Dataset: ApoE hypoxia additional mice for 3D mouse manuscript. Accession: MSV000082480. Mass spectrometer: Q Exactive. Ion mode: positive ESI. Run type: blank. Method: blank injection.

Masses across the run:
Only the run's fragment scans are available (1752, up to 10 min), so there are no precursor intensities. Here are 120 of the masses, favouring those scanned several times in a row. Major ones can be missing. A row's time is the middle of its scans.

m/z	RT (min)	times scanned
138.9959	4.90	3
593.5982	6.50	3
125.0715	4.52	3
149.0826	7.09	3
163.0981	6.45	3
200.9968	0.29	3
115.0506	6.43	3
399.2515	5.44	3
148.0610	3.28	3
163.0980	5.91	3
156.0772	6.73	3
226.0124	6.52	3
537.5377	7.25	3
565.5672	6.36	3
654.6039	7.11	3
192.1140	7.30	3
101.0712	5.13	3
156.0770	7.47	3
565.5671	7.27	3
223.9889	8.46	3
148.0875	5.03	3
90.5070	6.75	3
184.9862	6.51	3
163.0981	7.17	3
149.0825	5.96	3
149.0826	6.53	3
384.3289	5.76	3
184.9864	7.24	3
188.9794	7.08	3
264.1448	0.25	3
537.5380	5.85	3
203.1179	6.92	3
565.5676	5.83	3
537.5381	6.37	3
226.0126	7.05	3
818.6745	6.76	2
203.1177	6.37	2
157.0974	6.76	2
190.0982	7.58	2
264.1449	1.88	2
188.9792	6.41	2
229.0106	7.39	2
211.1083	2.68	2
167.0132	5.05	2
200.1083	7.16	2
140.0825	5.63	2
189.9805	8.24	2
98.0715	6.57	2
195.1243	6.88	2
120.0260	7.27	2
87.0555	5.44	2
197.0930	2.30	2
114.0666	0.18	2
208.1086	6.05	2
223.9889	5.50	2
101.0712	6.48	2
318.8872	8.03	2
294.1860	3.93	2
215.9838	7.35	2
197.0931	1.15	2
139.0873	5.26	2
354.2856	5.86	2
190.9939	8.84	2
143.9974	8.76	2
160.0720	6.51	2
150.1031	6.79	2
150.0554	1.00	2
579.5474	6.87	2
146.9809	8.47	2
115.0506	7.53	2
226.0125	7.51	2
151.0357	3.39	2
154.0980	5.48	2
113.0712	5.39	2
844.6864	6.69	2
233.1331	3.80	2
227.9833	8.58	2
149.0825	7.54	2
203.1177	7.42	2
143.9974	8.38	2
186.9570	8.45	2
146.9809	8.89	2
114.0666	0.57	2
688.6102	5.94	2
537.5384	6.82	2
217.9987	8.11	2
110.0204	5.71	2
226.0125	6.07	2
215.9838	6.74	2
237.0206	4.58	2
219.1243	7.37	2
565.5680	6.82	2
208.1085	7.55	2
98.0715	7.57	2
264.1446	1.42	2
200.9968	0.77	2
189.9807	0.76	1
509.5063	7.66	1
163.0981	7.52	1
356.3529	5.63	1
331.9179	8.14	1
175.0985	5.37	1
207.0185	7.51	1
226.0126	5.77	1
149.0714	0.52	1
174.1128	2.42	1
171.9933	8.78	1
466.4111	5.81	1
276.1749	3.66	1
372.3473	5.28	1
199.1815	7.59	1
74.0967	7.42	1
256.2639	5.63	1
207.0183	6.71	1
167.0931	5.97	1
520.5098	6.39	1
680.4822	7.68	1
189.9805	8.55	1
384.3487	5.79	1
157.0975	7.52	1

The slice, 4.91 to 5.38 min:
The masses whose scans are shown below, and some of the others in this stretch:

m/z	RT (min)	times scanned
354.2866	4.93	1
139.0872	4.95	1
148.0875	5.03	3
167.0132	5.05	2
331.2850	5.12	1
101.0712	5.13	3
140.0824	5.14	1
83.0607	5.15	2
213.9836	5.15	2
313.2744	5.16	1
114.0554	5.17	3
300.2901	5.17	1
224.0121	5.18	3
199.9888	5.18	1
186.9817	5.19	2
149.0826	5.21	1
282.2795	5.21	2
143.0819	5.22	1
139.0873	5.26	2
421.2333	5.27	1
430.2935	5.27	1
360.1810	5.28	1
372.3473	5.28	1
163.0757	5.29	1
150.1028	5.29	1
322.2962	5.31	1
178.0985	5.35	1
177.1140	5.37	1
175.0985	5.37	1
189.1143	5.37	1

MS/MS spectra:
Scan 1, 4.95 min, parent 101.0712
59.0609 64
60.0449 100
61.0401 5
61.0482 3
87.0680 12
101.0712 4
Ion formula C4H9N2O+; adduct and structure open. Confidence 1.00.
Annotated peaks: m/z 59.0609 C2H7N2+ loss of C2H2O | m/z 60.0449 C2H6NO+ loss of C2H3N | m/z 101.0712 precursor

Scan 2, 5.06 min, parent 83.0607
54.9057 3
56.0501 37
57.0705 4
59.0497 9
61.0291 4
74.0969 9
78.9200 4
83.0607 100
Ion formula C4H7N2+; adduct and structure open. Confidence 0.99. Likely class: Azoles. Possibly formed in the source.
Annotated peaks: m/z 56.0501 C3H6N+ loss of HCN | m/z 83.0607 precursor

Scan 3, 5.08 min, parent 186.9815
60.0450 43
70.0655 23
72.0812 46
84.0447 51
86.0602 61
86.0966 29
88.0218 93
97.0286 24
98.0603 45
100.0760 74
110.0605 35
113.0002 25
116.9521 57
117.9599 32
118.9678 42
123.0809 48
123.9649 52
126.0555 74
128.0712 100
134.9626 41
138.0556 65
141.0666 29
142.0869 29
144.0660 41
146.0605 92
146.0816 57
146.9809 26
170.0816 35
Unknown.

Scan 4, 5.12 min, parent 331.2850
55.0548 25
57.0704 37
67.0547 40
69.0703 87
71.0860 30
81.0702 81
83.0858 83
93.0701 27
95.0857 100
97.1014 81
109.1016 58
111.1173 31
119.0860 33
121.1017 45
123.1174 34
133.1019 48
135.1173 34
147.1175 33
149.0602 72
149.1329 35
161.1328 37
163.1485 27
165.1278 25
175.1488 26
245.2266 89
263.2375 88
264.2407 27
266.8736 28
C19H39O4+; most likely C19H38O4 as [M+H]+. No structure assigned. Confidence 0.97. Likely class: Fatty Acyls.
Annotated peaks: m/z 55.0548 C4H7+ | m/z 57.0704 C4H9+ | m/z 67.0547 C5H7+ | m/z 69.0703 C5H9+ | m/z 71.0860 C5H11+ | m/z 81.0702 C6H9+ | m/z 83.0858 C6H11+ | m/z 93.0701 C7H9+ | m/z 95.0857 C7H11+ | m/z 97.1014 C7H13+ | m/z 109.1016 C8H13+ | m/z 111.1173 C8H15+ | m/z 119.0860 C9H11+ | m/z 121.1017 C9H13+ | m/z 123.1174 C9H15+ | m/z 133.1019 C10H13+ | m/z 135.1173 C10H15+ | m/z 147.1175 C11H15+ | m/z 149.1329 C11H17+ | m/z 161.1328 C12H17+ | m/z 163.1485 C12H19+ | m/z 165.1278 C11H17O+ | m/z 175.1488 C13H19+ | m/z 245.2266 C18H29+ | m/z 263.2375 C18H31O+
Chance of each structure for C19H38O4 [M+H]+: methyl 9,18-dihydroxyoctadecanoate, COC(=O)CCCCCCCC(O)CCCCCCCCCO, p=0.18 | methyl 10,18-dihydroxyoctadecanoate, COC(=O)CCCCCCCCC(O)CCCCCCCCO, p=0.16 | methyl 9,10-dihydroxyoctadecanoate, CCCCCCCCC(O)C(O)CCCCCCCC(=O)OC, p=0.04 | not listed, p=0.62

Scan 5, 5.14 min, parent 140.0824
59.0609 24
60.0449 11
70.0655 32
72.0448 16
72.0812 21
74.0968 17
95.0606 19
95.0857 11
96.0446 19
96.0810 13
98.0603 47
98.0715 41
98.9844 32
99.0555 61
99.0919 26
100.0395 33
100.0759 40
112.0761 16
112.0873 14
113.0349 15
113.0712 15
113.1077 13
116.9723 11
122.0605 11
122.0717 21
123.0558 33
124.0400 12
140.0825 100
Ion formula probably C6H10N3O+. Confidence 0.85.
Annotated peaks: m/z 59.0609 C2H7N2+ loss of C4H3NO | m/z 60.0449 C2H6NO+ loss of C4H4N2 | m/z 70.0655 C4H8N+ loss of C2H2N2O | m/z 72.0448 C3H6NO+ loss of C3H4N2 | m/z 72.0812 C4H10N+ loss of C2N2O | m/z 95.0606 C5H7N2+ loss of CH3NO | m/z 96.0446 C5H6NO+ loss of CH4N2 | m/z 98.0603 C5H8NO+ loss of CH2N2 | m/z 98.0715 C4H8N3+ loss of C2H2O | m/z 99.0555 C4H7N2O+ loss of C2H3N | m/z 100.0759 C5H10NO+ loss of CN2 | m/z 112.0873 C5H10N3+ loss of CO | m/z 113.0712 C5H9N2O+ loss of HCN | m/z 122.0717 C6H8N3+ loss of H2O | m/z 123.0558 C6H7N2O+ loss of NH3 | m/z 140.0825 precursor

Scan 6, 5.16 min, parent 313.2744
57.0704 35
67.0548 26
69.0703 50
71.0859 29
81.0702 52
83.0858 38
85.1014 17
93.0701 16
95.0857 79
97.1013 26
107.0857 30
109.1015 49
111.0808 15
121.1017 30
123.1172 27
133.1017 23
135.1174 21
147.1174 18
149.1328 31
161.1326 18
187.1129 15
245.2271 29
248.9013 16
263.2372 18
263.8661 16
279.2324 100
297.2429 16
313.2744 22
Comes out with scan 4, and together they fit one molecule, C19H38O4, as [M+H]+ there and [M+H-H2O]+ here. From this scan alone: Low-mass fragments fit 123.1172 C9H15+, 111.0808 C7H11O+, 109.1015 C8H13+, 107.0857 C8H11+, 97.1013 C7H13+, 95.0857 C7H11+, 93.0701 C7H9+, 85.1014 C6H13+, 83.0858 C6H11+, 81.0702 C6H9+, 71.0859 C5H11+, 69.0703 C5H9+, 67.0548 C5H7+, 57.0704 C4H9+.

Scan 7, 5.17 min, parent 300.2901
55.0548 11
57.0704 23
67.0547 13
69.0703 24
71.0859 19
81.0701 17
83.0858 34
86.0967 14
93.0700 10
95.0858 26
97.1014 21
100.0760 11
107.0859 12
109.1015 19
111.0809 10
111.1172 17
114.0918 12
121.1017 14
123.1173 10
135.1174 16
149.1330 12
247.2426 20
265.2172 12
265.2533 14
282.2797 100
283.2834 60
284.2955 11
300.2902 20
Ion formula C18H38NO2+; adduct and structure open. Confidence 1.00.
Annotated peaks: m/z 55.0548 C4H7+ | m/z 57.0704 C4H9+ | m/z 67.0547 C5H7+ | m/z 69.0703 C5H9+ | m/z 71.0859 C5H11+ | m/z 81.0701 C6H9+ | m/z 83.0858 C6H11+ | m/z 93.0700 C7H9+ | m/z 95.0858 C7H11+ | m/z 97.1014 C7H13+ | m/z 107.0859 C8H11+ | m/z 109.1015 C8H13+ | m/z 111.0809 C7H11O+ | m/z 111.1172 C8H15+ | m/z 121.1017 C9H13+ | m/z 123.1173 C9H15+ | m/z 135.1174 C10H15+ | m/z 149.1330 C11H17+ | m/z 247.2426 C18H31+ loss of 2 H2O + NH3 | m/z 265.2533 C18H33O+ loss of H2O + NH3 | m/z 282.2797 C18H36NO+ loss of H2O | m/z 300.2902 precursor

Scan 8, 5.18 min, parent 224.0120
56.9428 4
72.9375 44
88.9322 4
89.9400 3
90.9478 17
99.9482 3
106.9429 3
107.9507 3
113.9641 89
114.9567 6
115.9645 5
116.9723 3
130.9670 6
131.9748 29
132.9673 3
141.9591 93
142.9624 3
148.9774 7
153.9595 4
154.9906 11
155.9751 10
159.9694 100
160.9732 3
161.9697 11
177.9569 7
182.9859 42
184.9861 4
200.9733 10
Likely inorganic or metal-containing ion. Confidence 0.80.

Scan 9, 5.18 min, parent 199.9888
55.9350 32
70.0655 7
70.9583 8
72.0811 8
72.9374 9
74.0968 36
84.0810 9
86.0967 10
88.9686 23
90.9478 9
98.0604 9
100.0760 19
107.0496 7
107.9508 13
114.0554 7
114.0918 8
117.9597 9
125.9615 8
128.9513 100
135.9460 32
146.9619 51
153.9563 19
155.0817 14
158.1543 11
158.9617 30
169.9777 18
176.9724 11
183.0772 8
Likely inorganic or metal-containing ion. Confidence 0.80.

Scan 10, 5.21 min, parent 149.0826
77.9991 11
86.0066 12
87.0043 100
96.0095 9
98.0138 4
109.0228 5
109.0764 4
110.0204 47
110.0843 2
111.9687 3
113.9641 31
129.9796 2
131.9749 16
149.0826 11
Ion formula probably C7H9N4+. This spectrum alone may not be enough to confirm it. Some main peaks are unassigned, so the spectrum may be mixed.

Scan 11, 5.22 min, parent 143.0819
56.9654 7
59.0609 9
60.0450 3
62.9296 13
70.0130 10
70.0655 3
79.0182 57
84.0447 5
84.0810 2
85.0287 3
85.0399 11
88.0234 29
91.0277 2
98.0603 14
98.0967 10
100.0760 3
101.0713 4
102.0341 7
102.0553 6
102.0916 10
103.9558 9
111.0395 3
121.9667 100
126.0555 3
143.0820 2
C6H11N2O2+; most likely C6H10N2O2 as [M+H]+. No structure assigned. Some main peaks are unassigned, so the spectrum may be mixed.

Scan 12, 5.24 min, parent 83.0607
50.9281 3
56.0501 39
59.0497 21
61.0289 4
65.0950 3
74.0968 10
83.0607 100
Ion formula C4H7N2+; adduct and structure open. Confidence 0.99. Likely class: Azoles. Possibly formed in the source.
Annotated peaks: m/z 56.0501 C3H6N+ loss of HCN | m/z 83.0607 precursor

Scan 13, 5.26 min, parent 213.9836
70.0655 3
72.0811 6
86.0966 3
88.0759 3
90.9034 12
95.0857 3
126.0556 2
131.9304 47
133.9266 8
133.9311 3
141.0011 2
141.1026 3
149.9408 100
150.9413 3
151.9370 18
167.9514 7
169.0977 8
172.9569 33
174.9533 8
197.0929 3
Likely inorganic or metal-containing ion. Confidence 0.80.

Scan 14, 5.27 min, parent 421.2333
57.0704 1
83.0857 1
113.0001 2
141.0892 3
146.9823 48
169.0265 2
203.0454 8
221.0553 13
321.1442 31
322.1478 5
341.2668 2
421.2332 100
C18H39NaO7P+; most likely C18H39O7P as [M+Na]+. No structure assigned. Confidence 0.99. Likely class: Organic phosphoric acids and derivatives.
Annotated peaks: m/z 141.0892 C6H14NaO2+ | m/z 146.9823 C2H5NaO4P+ | m/z 203.0454 C6H13NaO4P+ | m/z 221.0553 C6H15NaO5P+ | m/z 321.1442 C12H27NaO6P+ | m/z 341.2668 C18H38NaO4+ loss of HPO3 | m/z 421.2332 precursor
Chance of each structure for C18H39O7P [M+Na]+: Tri(butoxyethyl)phosphate, CCCCOCCOP(=O)(OCCOCCCC)OCCOCCCC, p=0.17 | not listed, p=0.83

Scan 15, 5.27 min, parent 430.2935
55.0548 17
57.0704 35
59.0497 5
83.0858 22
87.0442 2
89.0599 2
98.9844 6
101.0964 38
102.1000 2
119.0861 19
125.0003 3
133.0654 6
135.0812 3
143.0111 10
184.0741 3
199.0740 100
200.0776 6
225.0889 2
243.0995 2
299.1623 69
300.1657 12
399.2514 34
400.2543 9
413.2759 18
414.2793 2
Ion formula probably C19H45NO7P+. Confidence 0.61.
Annotated peaks: m/z 55.0548 C4H7+ | m/z 57.0704 C4H9+ | m/z 59.0497 C3H7O+ | m/z 83.0858 C6H11+ | m/z 98.9844 H4O4P+ | m/z 101.0964 C6H13O+ | m/z 119.0861 C9H11+ | m/z 133.0654 C9H9O+ | m/z 143.0111 C2H8O5P+ | m/z 199.0740 C6H16O5P+ | m/z 299.1623 C12H28O6P+ | m/z 399.2514 C18H40O7P+ loss of CH5N

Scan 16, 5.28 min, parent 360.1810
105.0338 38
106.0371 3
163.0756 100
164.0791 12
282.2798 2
[M+NH4]+ of C20H22O5; best candidate, uncertain: Di(propylene glycol) dibenzoate, CC(COCC(C)OC(=O)c1ccccc1)OC(=O)c1ccccc1. Confidence 0.63. Likely class: Benzene and substituted derivatives.
Annotated peaks: m/z 105.0338 C7H5O+ | m/z 163.0756 C10H11O2+
Chance of each structure for C20H22O5 [M+NH4]+: Di(propylene glycol) dibenzoate, CC(COCC(C)OC(=O)c1ccccc1)OC(=O)c1ccccc1, p=0.63 | 2-(2-benzoyloxypropoxy)propyl benzoate, CC(COC(=O)c1ccccc1)OCC(C)OC(=O)c1ccccc1, p=0.14 | 2-(1-benzoyloxypropan-2-yloxy)propyl benzoate, CC(COC(=O)c1ccccc1)OC(C)COC(=O)c1ccccc1, p=0.06 | 3-(3-benzoyloxypropoxy)propyl benzoate, O=C(OCCCOCCCOC(=O)c1ccccc1)c1ccccc1, p=0.04 | not listed, p=0.13

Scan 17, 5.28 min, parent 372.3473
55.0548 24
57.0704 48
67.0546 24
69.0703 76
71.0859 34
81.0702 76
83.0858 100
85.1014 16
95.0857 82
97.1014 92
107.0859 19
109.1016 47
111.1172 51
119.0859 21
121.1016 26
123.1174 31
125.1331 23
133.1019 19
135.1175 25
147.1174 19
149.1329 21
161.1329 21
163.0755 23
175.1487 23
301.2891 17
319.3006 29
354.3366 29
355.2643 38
Ion formula C22H46NO3+; adduct and structure open. Confidence 0.99.
Annotated peaks: m/z 55.0548 C4H7+ | m/z 57.0704 C4H9+ | m/z 67.0546 C5H7+ | m/z 69.0703 C5H9+ | m/z 71.0859 C5H11+ | m/z 81.0702 C6H9+ | m/z 83.0858 C6H11+ | m/z 85.1014 C6H13+ | m/z 95.0857 C7H11+ | m/z 97.1014 C7H13+ | m/z 107.0859 C8H11+ | m/z 109.1016 C8H13+ | m/z 111.1172 C8H15+ | m/z 119.0859 C9H11+ | m/z 121.1016 C9H13+ | m/z 123.1174 C9H15+ | m/z 125.1331 C9H17+ | m/z 133.1019 C10H13+ | m/z 135.1175 C10H15+ | m/z 147.1174 C11H15+ | m/z 149.1329 C11H17+ | m/z 161.1329 C12H17+ | m/z 175.1487 C13H19+ | m/z 301.2891 C22H37+ | m/z 319.3006 C22H39O+ loss of 2 H2O + NH3 | m/z 354.3366 C22H44NO2+ loss of H2O

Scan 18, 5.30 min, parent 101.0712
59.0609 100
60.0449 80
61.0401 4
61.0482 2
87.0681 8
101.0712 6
Ion formula probably C4H9N2O+. Confidence 0.88.
Annotated peaks: m/z 59.0609 C2H7N2+ loss of C2H2O | m/z 60.0449 C2H6NO+ loss of C2H3N | m/z 101.0712 precursor

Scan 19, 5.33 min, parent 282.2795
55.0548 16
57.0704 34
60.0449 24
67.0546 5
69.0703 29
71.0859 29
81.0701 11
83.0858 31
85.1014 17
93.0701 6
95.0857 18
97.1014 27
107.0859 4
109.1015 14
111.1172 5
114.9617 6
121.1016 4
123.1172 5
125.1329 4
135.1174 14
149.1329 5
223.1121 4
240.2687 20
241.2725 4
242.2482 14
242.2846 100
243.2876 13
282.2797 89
Ion formula probably C18H36NO+. Confidence 0.61.
Annotated peaks: m/z 55.0548 C4H7+ | m/z 57.0704 C4H9+ | m/z 60.0449 C2H6NO+ | m/z 67.0546 C5H7+ | m/z 69.0703 C5H9+ | m/z 71.0859 C5H11+ | m/z 81.0701 C6H9+ | m/z 83.0858 C6H11+ | m/z 85.1014 C6H13+ | m/z 93.0701 C7H9+ | m/z 95.0857 C7H11+ | m/z 97.1014 C7H13+ | m/z 109.1015 C8H13+ | m/z 111.1172 C8H15+ | m/z 121.1016 C9H13+ | m/z 123.1172 C9H15+ | m/z 125.1329 C9H17+ | m/z 135.1174 C10H15+ | m/z 149.1329 C11H17+ | m/z 240.2687 C16H34N+ loss of C2H2O | m/z 242.2482 C15H32NO+ loss of C3H4 | m/z 282.2797 precursor
Chance of each structure for C18H37NO2 [M+H-H2O]+: N-[(2S,3R)-3-hydroxyhexadecan-2-yl]acetamide, CCCCCCCCCCCCCC(O)C(C)NC(C)=O, p=0.15 | N-(16-hydroxyhexadecyl)acetamide, CC(=O)NCCCCCCCCCCCCCCCCO, p=0.05 | N-(1-hydroxyhexadecan-2-yl)acetamide, CCCCCCCCCCCCCCC(CO)NC(C)=O, p=0.03 | not listed, p=0.77

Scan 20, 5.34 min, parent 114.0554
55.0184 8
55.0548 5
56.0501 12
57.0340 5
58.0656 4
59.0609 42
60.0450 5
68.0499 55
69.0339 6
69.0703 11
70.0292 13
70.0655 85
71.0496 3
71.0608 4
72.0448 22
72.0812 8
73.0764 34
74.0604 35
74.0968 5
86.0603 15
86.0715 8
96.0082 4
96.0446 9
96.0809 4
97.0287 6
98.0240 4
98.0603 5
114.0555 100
C5H8NO2+; most likely C5H7NO2 as [M+H]+. No structure assigned. Confidence 0.82.
Annotated peaks: m/z 55.0184 C3H3O+ loss of C2H5NO | m/z 55.0548 C4H7+ loss of CHNO2 | m/z 56.0501 C3H6N+ loss of C2H2O2 | m/z 57.0340 C3H5O+ loss of C2H3NO | m/z 58.0656 C3H8N+ loss of C2O2 | m/z 60.0450 C2H6NO+ loss of C3H2O | m/z 68.0499 C4H6N+ loss of CH2O2 | m/z 69.0339 C4H5O+ loss of CH3NO | m/z 70.0292 C3H4NO+ loss of C2H4O | m/z 70.0655 C4H8N+ loss of CO2 | m/z 72.0448 C3H6NO+ loss of C2H2O | m/z 86.0603 C4H8NO+ loss of CO | m/z 96.0446 C5H6NO+ loss of H2O | m/z 97.0287 C5H5O2+ loss of NH3 | m/z 98.0240 C4H4NO2+ loss of CH4 | m/z 114.0555 precursor

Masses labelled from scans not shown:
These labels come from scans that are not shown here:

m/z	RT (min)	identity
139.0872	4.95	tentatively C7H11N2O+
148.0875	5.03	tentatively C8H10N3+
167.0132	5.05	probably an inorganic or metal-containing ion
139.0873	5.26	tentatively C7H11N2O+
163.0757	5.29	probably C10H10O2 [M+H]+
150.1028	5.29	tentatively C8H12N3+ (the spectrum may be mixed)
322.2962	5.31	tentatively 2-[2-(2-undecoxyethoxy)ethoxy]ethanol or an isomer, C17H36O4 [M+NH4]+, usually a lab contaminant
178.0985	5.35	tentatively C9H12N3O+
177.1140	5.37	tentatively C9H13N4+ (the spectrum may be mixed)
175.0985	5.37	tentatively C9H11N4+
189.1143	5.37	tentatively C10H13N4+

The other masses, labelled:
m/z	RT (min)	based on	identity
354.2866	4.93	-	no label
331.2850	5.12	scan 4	probably C19H38O4 [M+H]+
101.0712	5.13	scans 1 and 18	C4H9N2O+
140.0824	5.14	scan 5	tentatively C6H10N3O+
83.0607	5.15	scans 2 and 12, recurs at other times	C4H7N2+ (perhaps background, or a peak's tail)
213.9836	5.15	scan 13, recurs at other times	probably an inorganic or metal-containing ion (perhaps background, or a peak's tail)
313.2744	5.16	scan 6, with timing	probably [M+H-H2O]+ of the molecule that gives 331.2850 (C19H38O4)
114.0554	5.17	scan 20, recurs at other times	probably C5H7NO2 [M+H]+ (perhaps background, or a peak's tail)
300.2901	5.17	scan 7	C18H38NO2+
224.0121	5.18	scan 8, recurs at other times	probably an inorganic or metal-containing ion (perhaps background, or a peak's tail)
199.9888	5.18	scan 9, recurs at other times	probably an inorganic or metal-containing ion (perhaps background, or a peak's tail)
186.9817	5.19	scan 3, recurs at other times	no label (perhaps background, or a peak's tail)
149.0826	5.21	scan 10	tentatively C7H9N4+ (the spectrum may be mixed)
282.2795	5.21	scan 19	tentatively C18H36NO+
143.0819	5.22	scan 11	probably C6H10N2O2 [M+H]+ (the spectrum may be mixed)
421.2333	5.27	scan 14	probably C18H39O7P [M+Na]+
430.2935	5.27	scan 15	tentatively C19H45NO7P+
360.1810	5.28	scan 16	tentatively Di(propylene glycol) dibenzoate, C20H22O5 [M+NH4]+, usually a lab contaminant
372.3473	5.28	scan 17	C22H46NO3+

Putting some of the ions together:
- At 5.12 min, 2 masses probably come from one molecule, C19H38O4: 331.2850 [M+H]+ and 313.2744 [M+H-H2O]+.